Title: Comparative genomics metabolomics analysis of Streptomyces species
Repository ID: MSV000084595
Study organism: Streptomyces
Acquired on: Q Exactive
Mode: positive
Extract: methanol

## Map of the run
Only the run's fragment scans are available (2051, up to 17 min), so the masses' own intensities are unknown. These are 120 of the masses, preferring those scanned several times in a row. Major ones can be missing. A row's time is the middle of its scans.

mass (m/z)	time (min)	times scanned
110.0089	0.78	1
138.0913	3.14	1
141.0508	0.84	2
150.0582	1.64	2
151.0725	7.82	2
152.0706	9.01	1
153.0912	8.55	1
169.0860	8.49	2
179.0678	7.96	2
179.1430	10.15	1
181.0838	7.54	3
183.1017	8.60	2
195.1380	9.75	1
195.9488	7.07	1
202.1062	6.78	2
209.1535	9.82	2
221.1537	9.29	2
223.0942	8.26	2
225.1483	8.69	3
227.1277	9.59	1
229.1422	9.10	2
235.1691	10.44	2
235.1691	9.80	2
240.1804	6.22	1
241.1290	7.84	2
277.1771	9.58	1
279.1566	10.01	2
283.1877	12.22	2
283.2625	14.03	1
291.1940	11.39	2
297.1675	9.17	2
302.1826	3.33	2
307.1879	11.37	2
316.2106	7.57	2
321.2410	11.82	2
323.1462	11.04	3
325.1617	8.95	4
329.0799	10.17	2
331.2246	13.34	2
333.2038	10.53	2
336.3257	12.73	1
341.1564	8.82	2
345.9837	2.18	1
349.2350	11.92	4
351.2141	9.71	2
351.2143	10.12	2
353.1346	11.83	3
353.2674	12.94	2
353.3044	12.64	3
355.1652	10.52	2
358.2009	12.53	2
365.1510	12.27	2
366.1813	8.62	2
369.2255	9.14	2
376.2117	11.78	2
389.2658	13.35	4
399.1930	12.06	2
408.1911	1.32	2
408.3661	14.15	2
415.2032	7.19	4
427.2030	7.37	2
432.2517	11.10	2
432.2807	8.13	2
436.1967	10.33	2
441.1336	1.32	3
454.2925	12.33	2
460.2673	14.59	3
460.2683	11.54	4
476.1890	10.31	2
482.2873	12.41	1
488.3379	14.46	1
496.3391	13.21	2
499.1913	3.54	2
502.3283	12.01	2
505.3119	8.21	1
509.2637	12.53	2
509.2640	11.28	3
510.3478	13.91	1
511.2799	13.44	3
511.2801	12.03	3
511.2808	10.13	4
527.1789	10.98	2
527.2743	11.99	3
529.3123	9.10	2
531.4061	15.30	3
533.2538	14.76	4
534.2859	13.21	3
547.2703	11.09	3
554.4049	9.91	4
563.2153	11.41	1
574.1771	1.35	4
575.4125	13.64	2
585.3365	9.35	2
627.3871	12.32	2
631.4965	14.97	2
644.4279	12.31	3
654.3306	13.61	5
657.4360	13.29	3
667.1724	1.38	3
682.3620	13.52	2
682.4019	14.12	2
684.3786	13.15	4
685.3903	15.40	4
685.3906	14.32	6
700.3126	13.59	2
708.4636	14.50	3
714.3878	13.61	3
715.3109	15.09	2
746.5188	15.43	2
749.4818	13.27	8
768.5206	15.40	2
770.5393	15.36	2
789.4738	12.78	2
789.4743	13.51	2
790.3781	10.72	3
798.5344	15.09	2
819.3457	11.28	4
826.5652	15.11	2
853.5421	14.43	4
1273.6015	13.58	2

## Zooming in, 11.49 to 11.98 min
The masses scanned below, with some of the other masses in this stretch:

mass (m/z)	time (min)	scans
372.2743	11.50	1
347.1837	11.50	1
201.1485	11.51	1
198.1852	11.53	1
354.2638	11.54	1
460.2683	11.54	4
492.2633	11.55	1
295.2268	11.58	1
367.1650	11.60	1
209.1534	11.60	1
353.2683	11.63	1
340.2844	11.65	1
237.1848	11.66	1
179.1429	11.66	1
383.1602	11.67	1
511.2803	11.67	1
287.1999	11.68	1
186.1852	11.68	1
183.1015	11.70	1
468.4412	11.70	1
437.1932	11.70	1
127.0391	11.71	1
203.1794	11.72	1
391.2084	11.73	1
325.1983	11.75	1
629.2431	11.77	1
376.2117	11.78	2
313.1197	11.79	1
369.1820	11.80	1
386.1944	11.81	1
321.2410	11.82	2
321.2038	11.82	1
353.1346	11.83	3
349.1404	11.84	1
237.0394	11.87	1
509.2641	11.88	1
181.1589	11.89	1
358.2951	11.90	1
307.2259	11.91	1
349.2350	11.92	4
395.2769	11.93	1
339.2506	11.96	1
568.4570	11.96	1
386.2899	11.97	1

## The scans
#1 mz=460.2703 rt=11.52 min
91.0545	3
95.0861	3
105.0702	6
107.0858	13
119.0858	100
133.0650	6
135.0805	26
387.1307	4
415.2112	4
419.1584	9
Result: Fragments with one fitting formula: 135.0805 C9H11O+, 119.0858 C9H11+, 107.0858 C8H11+, 105.0702 C8H9+. Candidate ion formulas, none certain: C26H38NO6+ 0.39. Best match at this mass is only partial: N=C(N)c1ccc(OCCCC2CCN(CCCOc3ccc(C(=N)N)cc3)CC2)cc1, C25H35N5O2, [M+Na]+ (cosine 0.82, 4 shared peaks).

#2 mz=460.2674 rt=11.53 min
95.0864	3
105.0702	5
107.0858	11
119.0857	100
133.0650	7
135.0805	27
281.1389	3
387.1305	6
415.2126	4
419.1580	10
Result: Fragments with one fitting formula: 135.0805 C9H11O+, 119.0857 C9H11+, 107.0858 C8H11+. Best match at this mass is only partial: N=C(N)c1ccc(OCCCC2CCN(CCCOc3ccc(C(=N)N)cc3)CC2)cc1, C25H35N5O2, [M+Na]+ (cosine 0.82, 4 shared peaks).

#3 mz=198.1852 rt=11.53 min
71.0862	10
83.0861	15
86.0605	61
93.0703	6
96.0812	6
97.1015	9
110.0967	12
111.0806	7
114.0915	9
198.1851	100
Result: Likely formula C12H23NO ([M+H]+, ion C12H24NO+). (p = 0.99).
Annotated peaks: 71.0862: C5H11+ | 83.0861: C6H11+ | 86.0605: C4H8NO+ | 93.0703: C7H9+ | 96.0812: C6H10N+ | 97.1015: C7H13+ | 110.0967: C7H12N+ (loss of C5H12O) | 111.0806: C7H11O+ (loss of C5H13N) | 114.0915: C6H12NO+ (loss of C6H12) | 198.1851: C12H24NO+ (precursor)

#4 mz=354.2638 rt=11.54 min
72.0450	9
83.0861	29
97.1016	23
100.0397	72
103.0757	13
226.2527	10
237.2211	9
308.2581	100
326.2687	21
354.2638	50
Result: Composition C20H36NO4+; not identified further. (p = 1.00).
Annotated peaks: 72.0450: C3H6NO+ | 83.0861: C6H11+ | 97.1016: C7H13+ | 100.0397: C4H6NO2+ | 103.0757: C5H11O2+ | 226.2527: C15H32N+ | 237.2211: C16H29O+ | 308.2581: C19H34NO2+ (loss of CH2O2) | 326.2687: C19H36NO3+ (loss of CO) | 354.2638: C20H36NO4+ (precursor)

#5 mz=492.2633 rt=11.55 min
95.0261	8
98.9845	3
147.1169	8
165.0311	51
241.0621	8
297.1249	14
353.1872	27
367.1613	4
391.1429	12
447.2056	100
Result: Neutral losses: C2H7N to 447.2056. Fragments with one fitting formula: 147.1169 C11H15+.

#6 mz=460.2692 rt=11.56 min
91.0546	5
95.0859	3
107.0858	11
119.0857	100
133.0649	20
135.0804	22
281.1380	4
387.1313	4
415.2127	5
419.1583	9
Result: Candidate ion formulas, none certain: C26H38NO6+ 0.78. If C26H38NO6+: assigned product ions: 415.2127 C24H31O6+, 135.0804 C9H11O+, 133.0649 C9H9O+, 119.0857 C9H11+, 107.0858 C8H11+, 91.0546 C7H7+. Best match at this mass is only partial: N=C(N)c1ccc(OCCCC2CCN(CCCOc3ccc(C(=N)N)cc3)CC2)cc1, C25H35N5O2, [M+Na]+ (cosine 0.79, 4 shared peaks).

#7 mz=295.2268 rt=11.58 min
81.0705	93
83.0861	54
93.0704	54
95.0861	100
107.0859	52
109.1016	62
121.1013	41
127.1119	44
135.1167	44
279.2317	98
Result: Composition C18H31O3+; not identified further. (p = 1.00).
Annotated peaks: 81.0705: C6H9+ | 83.0861: C6H11+ | 93.0704: C7H9+ | 95.0861: C7H11+ | 107.0859: C8H11+ | 109.1016: C8H13+ | 121.1013: C9H13+ | 127.1119: C8H15O+ | 135.1167: C10H15+

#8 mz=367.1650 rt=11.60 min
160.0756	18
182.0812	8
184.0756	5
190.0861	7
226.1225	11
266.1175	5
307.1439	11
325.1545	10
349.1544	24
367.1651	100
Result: Likely formula C21H22N2O4 ([M+H]+, ion C21H23N2O4+). (p = 0.93).
Possible structures for C21H22N2O4 [M+H]+ (probability): 0.23 Speradine a, CC(=O)C1=C(O)C2C3C4C(=O)N(C)c5cccc(c54)CC3C(C)(C)N2C1=O | 0.77 not listed
Annotated peaks: 160.0756: C10H10NO+ | 182.0812: C9H12NO3+ | 184.0756: C12H10NO+ | 190.0861: C11H12NO2+ | 226.1225: C15H16NO+ | 266.1175: C17H16NO2+ | 307.1439: C19H19N2O2+ (loss of C2H4O2) | 325.1545: C19H21N2O3+ (loss of C2H2O) | 349.1544: C21H21N2O3+ (loss of H2O) | 367.1651: C21H23N2O4+ (precursor)

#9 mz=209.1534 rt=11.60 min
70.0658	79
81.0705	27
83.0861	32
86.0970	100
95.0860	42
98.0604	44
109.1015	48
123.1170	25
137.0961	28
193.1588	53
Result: Fragments with one fitting formula: 137.0961 C9H13O+, 123.1170 C9H15+, 109.1015 C8H13+, 95.0860 C7H11+, 86.0970 C5H12N+, 83.0861 C6H11+, 81.0705 C6H9+.

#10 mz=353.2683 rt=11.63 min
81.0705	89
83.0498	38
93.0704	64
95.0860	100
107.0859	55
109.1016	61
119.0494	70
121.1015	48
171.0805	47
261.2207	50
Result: Tentatively the lipid MG 18:3 (C21H36O4, [M+H]+). (p = 0.51).
Annotated peaks: 81.0705: C6H9+ | 83.0498: C5H7O+ | 93.0704: C7H9+ | 95.0860: C7H11+ | 107.0859: C8H11+ | 109.1016: C8H13+ | 119.0494: C8H7O+ | 121.1015: C9H13+ | 171.0805: C12H11O+

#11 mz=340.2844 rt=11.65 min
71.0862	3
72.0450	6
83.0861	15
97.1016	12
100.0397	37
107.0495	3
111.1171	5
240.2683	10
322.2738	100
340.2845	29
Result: Likely formula C20H37NO3 ([M+H]+, ion C20H38NO3+). (p = 0.89). Likely class: Fatty Acyls.
Possible structures for C20H37NO3 [M+H]+ (probability): 0.20 CCCCCCC=CCCCCCCCCNC(=O)CCC(=O)O (in silico) | 0.80 not listed
Annotated peaks: 72.0450: C3H6NO+ | 83.0861: C6H11+ | 97.1016: C7H13+ | 100.0397: C4H6NO2+ | 111.1171: C8H15+ | 240.2683: C16H34N+ | 322.2738: C20H36NO2+ (loss of H2O) | 340.2845: C20H38NO3+ (precursor)

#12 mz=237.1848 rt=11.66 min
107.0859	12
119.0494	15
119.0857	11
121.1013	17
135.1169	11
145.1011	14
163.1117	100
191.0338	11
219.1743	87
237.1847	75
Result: Composition C15H25O2+; not identified further. (p = 1.00).
Annotated peaks: 107.0859: C8H11+ | 119.0494: C8H7O+ | 119.0857: C9H11+ | 121.1013: C9H13+ | 135.1169: C10H15+ | 163.1117: C11H15O+ (loss of C4H10O) | 219.1743: C15H23O+ (loss of H2O) | 237.1847: C15H25O2+ (precursor)

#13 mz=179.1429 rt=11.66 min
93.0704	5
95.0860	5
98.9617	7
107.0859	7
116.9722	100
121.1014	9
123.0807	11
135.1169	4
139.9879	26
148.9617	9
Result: Composition C12H19O+; not identified further. Some main peaks are unassigned, so the spectrum may be mixed.

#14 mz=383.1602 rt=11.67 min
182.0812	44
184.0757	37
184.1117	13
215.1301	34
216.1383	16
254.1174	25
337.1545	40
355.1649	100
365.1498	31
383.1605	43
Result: C21H23N2O5+ fits the precursor's mass; [M+H]+ of C21H22N2O5. Structure not assigned.
Annotated peaks: 182.0812: C9H12NO3+ | 184.0757: C12H10NO+ | 184.1117: C13H14N+ | 215.1301: C14H17NO+• | 216.1383: C14H18NO+ | 254.1174: C16H16NO2+ | 337.1545: C20H21N2O3+ (loss of CH2O2) | 355.1649: C20H23N2O4+ (loss of CO) | 365.1498: C21H21N2O4+ (loss of H2O) | 383.1605: C21H23N2O5+ (precursor)

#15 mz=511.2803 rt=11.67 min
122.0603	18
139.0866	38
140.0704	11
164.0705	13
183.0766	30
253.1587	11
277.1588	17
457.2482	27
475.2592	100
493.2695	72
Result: Composition C29H39N2O6+; not identified further. (p = 1.00).
Annotated peaks: 122.0603: C7H8NO+ | 139.0866: C7H11N2O+ | 140.0704: C7H10NO2+ | 164.0705: C9H10NO2+ | 183.0766: C8H11N2O3+ | 253.1587: C18H21O+ | 277.1588: C20H21O+ | 457.2482: C29H33N2O3+ (loss of 3 H2O) | 475.2592: C29H35N2O4+ (loss of 2 H2O) | 493.2695: C29H37N2O5+ (loss of H2O)

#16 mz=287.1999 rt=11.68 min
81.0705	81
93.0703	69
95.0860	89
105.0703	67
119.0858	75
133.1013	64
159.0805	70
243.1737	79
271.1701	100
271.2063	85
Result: Composition C19H27O2+; not identified further. (p = 1.00).
Annotated peaks: 81.0705: C6H9+ | 93.0703: C7H9+ | 95.0860: C7H11+ | 105.0703: C8H9+ | 119.0858: C9H11+ | 133.1013: C10H13+ | 159.0805: C11H11O+ | 271.1701: C18H23O2+ (loss of CH4)

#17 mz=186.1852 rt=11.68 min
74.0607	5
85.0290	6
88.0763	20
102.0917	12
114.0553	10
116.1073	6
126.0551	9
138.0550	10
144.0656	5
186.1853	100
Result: Likely formula C11H23NO ([M+H]+, ion C11H24NO+). (p = 0.99).
Possible structures for C11H23NO [M+H]+ (probability): 0.49 undecanamide, CCCCCCCCCCC(N)=O | 0.51 not listed
Annotated peaks: 74.0607: C3H8NO+ | 88.0763: C4H10NO+ (loss of C7H14) | 102.0917: C5H12NO+ (loss of C6H12) | 116.1073: C6H14NO+ (loss of C5H10) | 186.1853: C11H24NO+ (precursor)

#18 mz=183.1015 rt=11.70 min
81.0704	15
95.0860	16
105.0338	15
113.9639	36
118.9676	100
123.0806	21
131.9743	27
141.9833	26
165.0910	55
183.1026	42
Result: Composition C10H15O3+; not identified further. Some main peaks are unassigned, so the spectrum may be mixed.

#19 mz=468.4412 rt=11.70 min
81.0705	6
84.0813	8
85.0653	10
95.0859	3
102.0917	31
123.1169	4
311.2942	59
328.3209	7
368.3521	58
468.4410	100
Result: [M+H]+ of C29H57NO3; probably CCCCCCCCCCCCCCCCCC(=O)OCCN1C(C)(C)CC(O)CC1(C)C or a near isomer. (p = 0.71). Likely class: Fatty Acyls.
Annotated peaks: 81.0705: C6H9+ | 84.0813: C5H10N+ | 85.0653: C5H9O+ | 95.0859: C7H11+ | 102.0917: C5H12NO+ | 123.1169: C9H15+ | 311.2942: C20H39O2+ | 328.3209: C20H42NO2+ | 368.3521: C23H46NO2+ | 468.4410: C29H58NO3+ (precursor)

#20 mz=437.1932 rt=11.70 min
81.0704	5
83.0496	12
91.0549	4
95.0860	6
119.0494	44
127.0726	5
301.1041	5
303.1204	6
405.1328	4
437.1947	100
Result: Best ion formula, uncertain: C24H30NaO6+. A better scan would help confirm this. (p = 0.69).
Possible structures for C24H30O6 [M+Na]+ (probability): 0.16 Eplerenone, COC(=O)C1CC2=CC(=O)CCC2(C)C23OC2CC2(C)C(CCC24CCC(=O)O4)C13 | 0.84 not listed
Annotated peaks: 81.0704: C6H9+ | 83.0496: C5H7O+ | 91.0549: C7H7+ | 95.0860: C7H11+ | 119.0494: C8H7O+ | 127.0726: C5H12NaO2+ | 303.1204: C15H20NaO5+ | 437.1947: C24H30NaO6+ (precursor)

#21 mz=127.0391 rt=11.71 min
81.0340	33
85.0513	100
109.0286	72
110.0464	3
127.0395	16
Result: Composition C6H7O3+; not identified further. Possibly formed in the source. (p = 1.00).
Annotated peaks: 81.0340: C5H5O+ (loss of CH2O2) | 109.0286: C6H5O2+ (loss of H2O) | 127.0395: C6H7O3+ (precursor)

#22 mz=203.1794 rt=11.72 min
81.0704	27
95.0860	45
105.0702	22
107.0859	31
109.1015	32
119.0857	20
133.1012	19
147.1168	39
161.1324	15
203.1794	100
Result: Composition C15H23+; not identified further. (p = 1.00).
Annotated peaks: 81.0704: C6H9+ | 95.0860: C7H11+ | 105.0702: C8H9+ (loss of C7H14) | 107.0859: C8H11+ (loss of C7H12) | 109.1015: C8H13+ (loss of C7H10) | 119.0857: C9H11+ (loss of C6H12) | 133.1012: C10H13+ (loss of C5H10) | 147.1168: C11H15+ (loss of C4H8) | 161.1324: C12H17+ (loss of C3H6) | 203.1794: C15H23+ (precursor)

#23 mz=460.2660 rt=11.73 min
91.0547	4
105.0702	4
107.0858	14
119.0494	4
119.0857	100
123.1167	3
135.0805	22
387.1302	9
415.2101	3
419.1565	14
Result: Fragments with one fitting formula: 135.0805 C9H11O+, 119.0857 C9H11+, 107.0858 C8H11+. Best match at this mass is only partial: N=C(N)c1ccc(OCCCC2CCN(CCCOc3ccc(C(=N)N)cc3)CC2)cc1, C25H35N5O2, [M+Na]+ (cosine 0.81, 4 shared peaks).

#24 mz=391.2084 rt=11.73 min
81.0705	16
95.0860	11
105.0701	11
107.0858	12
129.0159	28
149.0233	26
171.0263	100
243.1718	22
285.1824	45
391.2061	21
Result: Likely formula C20H32O6 ([M+Na]+, ion C20H32NaO6+). (p = 0.92). Likely class: Prenol lipids.
Annotated peaks: 81.0705: C6H9+ | 95.0860: C7H11+ | 105.0701: C8H9+ | 107.0858: C8H11+ | 129.0159: C3H6NaO4+ | 149.0233: C8H5O3+ | 171.0263: C5H8NaO5+ | 243.1718: C15H24NaO+ | 285.1824: C17H26NaO2+ | 391.2061: C20H32NaO6+ (precursor)

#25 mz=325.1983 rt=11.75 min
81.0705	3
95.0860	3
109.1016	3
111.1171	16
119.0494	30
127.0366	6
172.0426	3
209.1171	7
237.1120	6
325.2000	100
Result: Best ion formula, uncertain: C16H30NaO5+. This ion alone may not settle the call. (p = 0.64).
Annotated peaks: 81.0705: C6H9+ | 95.0860: C7H11+ | 109.1016: C8H13+ | 111.1171: C8H15+ | 119.0494: C8H7O+ | 127.0366: C4H8NaO3+ | 325.2000: C16H30NaO5+ (precursor)

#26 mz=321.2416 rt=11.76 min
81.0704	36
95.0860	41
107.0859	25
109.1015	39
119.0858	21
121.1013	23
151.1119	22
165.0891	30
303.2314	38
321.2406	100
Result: Neutral losses: H2O to 303.2314. Fragments with one fitting formula: 151.1119 C10H15O+, 121.1013 C9H13+, 119.0858 C9H11+, 109.1015 C8H13+, 107.0859 C8H11+, 95.0860 C7H11+, 81.0704 C6H9+.

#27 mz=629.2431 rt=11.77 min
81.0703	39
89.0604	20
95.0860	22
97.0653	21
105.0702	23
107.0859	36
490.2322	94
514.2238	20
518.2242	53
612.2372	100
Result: Fragments with one fitting formula: 107.0859 C8H11+, 105.0702 C8H9+, 97.0653 C6H9O+, 95.0860 C7H11+, 89.0604 C4H9O2+, 81.0703 C6H9+.

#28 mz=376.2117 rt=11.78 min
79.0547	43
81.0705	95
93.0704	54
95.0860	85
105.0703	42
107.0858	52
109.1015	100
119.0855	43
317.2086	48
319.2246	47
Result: Best ion formula, uncertain: C21H30NO5+. (p = 0.78).
Annotated peaks: 79.0547: C6H7+ | 81.0705: C6H9+ | 93.0704: C7H9+ | 95.0860: C7H11+ | 105.0703: C8H9+ | 107.0858: C8H11+ | 109.1015: C8H13+ | 119.0855: C9H11+

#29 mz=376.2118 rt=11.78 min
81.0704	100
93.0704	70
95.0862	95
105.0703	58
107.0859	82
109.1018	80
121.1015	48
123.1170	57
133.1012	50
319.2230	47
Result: Best ion formula, uncertain: C21H30NO5+. (p = 0.78).
Annotated peaks: 81.0704: C6H9+ | 93.0704: C7H9+ | 95.0862: C7H11+ | 105.0703: C8H9+ | 107.0859: C8H11+ | 109.1018: C8H13+ | 121.1015: C9H13+ | 123.1170: C9H15+ | 133.1012: C10H13+

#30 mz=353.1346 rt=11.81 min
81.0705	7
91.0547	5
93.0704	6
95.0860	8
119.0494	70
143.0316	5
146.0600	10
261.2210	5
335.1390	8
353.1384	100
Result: Likely formula C19H22O5 ([M+Na]+, ion C19H22NaO5+). A better scan would help confirm this. (p = 0.72).
Annotated peaks: 81.0705: C6H9+ | 91.0547: C7H7+ | 93.0704: C7H9+ | 95.0860: C7H11+ | 119.0494: C8H7O+ | 143.0316: C4H8NaO4+ | 353.1384: C19H22NaO5+ (precursor)

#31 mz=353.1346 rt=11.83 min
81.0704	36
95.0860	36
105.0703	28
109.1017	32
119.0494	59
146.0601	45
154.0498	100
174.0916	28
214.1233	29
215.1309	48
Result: Fragments with one fitting formula: 109.1017 C8H13+, 105.0703 C8H9+, 95.0860 C7H11+, 81.0704 C6H9+. Candidate ion formulas, none certain: C16H21N2O7+ 0.41.

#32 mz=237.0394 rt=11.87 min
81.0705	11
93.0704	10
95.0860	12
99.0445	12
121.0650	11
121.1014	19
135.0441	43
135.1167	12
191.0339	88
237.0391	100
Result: Likely formula C11H8O6 ([M+H]+, ion C11H9O6+). (p = 0.95).
Possible structures for C11H8O6 [M+H]+ (probability): 0.21 6-Methoxy-8-hydroxyisocoumarin-3-carboxylic acid, COc1cc(O)c2c(=O)oc(C(=O)O)cc2c1 | 0.79 not listed
Annotated peaks: 121.0650: C8H9O+ | 135.0441: C8H7O2+ | 191.0339: C10H7O4+ (loss of CH2O2) | 237.0391: C11H9O6+ (precursor)

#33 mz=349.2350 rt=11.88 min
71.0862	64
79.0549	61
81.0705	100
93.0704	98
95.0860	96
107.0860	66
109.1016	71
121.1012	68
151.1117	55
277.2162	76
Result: Composition C19H34NaO4+; not identified further. This ion alone may not settle the call. (p = 0.90).
Annotated peaks: 71.0862: C5H11+ | 79.0549: C6H7+ | 81.0705: C6H9+ | 93.0704: C7H9+ | 95.0860: C7H11+ | 107.0860: C8H11+ | 109.1016: C8H13+ | 121.1012: C9H13+ | 151.1117: C10H15O+ | 277.2162: C18H29O2+

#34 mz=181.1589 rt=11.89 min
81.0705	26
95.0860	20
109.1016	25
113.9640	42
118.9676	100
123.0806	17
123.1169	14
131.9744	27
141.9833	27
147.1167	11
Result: Likely formula C12H20O ([M+H]+, ion C12H21O+). Some main peaks are unassigned, so the spectrum may be mixed.

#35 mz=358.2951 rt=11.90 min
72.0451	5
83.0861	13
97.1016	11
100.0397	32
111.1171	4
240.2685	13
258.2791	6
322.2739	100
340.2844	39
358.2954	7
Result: Composition C20H40NO4+; not identified further. (p = 1.00). Likely class: Fatty Acyls.
Annotated peaks: 72.0451: C3H6NO+ | 83.0861: C6H11+ | 97.1016: C7H13+ | 100.0397: C4H6NO2+ | 111.1171: C8H15+ | 240.2685: C16H34N+ | 258.2791: C16H36NO+ | 322.2739: C20H36NO2+ (loss of 2 H2O) | 340.2844: C20H38NO3+ (loss of H2O) | 358.2954: C20H40NO4+ (precursor)

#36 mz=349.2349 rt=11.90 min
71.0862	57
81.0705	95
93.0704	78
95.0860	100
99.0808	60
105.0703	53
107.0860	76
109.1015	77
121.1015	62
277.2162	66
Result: Best ion formula, uncertain: C19H34NaO4+. This ion alone may not settle the call. (p = 0.88).
Annotated peaks: 71.0862: C5H11+ | 81.0705: C6H9+ | 93.0704: C7H9+ | 95.0860: C7H11+ | 99.0808: C6H11O+ | 105.0703: C8H9+ | 107.0860: C8H11+ | 109.1015: C8H13+ | 121.1015: C9H13+ | 277.2162: C18H29O2+

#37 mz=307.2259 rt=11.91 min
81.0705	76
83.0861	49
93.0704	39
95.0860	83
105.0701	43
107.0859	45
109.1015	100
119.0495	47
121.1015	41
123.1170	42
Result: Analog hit: FA 18:4 | [M+H]+ | delta +30.0106 | +CH2O. That gives C19H30O3 ([M+H]+). The formula is firmer than the structure.
Annotated peaks: 81.0705: C6H9+ | 83.0861: C6H11+ | 93.0704: C7H9+ | 95.0860: C7H11+ | 105.0701: C8H9+ | 107.0859: C8H11+ | 109.1015: C8H13+ | 121.1015: C9H13+ | 123.1170: C9H15+

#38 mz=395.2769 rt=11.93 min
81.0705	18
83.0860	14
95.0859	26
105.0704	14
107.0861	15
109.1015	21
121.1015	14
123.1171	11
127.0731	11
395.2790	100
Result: Composition C19H35N6O3+; not identified further. This ion alone may not settle the call. (p = 0.94).
Annotated peaks: 81.0705: C6H9+ | 83.0860: C6H11+ | 95.0859: C7H11+ | 105.0704: C8H9+ | 107.0861: C8H11+ | 109.1015: C8H13+ | 121.1015: C9H13+ | 123.1171: C9H15+ | 395.2790: C19H35N6O3+ (precursor)

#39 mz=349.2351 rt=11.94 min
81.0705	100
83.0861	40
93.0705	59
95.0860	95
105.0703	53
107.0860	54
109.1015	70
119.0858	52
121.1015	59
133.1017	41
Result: Best ion formula, uncertain: C19H34NaO4+. This ion alone may not settle the call. (p = 0.84).
Annotated peaks: 81.0705: C6H9+ | 83.0861: C6H11+ | 93.0705: C7H9+ | 95.0860: C7H11+ | 105.0703: C8H9+ | 107.0860: C8H11+ | 109.1015: C8H13+ | 119.0858: C9H11+ | 121.1015: C9H13+ | 133.1017: C10H13+

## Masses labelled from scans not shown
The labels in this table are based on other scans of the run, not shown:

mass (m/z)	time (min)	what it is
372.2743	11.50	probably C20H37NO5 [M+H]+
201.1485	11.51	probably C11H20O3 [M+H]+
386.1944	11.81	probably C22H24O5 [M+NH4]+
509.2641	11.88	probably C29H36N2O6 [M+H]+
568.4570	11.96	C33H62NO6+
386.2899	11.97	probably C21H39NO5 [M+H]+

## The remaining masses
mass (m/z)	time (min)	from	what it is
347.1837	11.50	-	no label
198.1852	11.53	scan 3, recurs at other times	probably C12H23NO [M+H]+ (perhaps background, or a peak's tail)
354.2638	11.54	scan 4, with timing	probably [M+H-H2O]+ of the molecule that gives 372.2743 (C20H37NO5)
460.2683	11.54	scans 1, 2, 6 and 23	no label
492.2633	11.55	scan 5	no label
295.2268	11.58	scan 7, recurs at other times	C18H31O3+ (perhaps background, or a peak's tail)
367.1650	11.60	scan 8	probably C21H22N2O4 [M+H]+
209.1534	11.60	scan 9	no label
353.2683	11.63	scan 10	tentatively MG 18:3, C21H36O4 [M+H]+
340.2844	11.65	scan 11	probably C20H37NO3 [M+H]+
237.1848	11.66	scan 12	C15H25O2+
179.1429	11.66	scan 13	probably C12H19O+ (the spectrum may be mixed)
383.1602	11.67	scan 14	probably C21H22N2O5 [M+H]+
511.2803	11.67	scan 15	C29H39N2O6+
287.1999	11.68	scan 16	C19H27O2+
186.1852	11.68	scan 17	probably C11H23NO [M+H]+
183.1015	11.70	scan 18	probably C10H15O3+ (the spectrum may be mixed)
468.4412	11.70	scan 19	likely CCCCCCCCCCCCCCCCCC(=O)OCCN1C(C)(C)CC(O)CC1(C)C or an isomer, C29H57NO3 [M+H]+, usually a lab contaminant
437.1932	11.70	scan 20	tentatively C24H30NaO6+
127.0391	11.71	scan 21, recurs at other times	C6H7O3+ (perhaps background, or a peak's tail)
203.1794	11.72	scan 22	C15H23+
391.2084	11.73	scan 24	probably C20H32O6 [M+Na]+
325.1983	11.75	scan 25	tentatively C16H30NaO5+
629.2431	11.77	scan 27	no label
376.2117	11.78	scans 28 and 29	tentatively C21H30NO5+
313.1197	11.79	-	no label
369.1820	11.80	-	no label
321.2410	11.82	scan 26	no label
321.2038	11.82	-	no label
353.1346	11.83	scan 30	probably C19H22O5 [M+Na]+
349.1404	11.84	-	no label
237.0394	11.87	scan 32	probably C11H8O6 [M+H]+
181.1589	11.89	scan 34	probably C12H20O [M+H]+ (the spectrum may be mixed)
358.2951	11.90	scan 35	C20H40NO4+
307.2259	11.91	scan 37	probably C19H30O3 [M+H]+
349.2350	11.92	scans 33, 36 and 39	probably C19H34NaO4+
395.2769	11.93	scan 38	probably C19H35N6O3+
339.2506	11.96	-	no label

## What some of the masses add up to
- At 11.50 min, 2 masses probably come from one molecule, C20H37NO5: 372.2743 [M+H]+ and 354.2638 [M+H-H2O]+.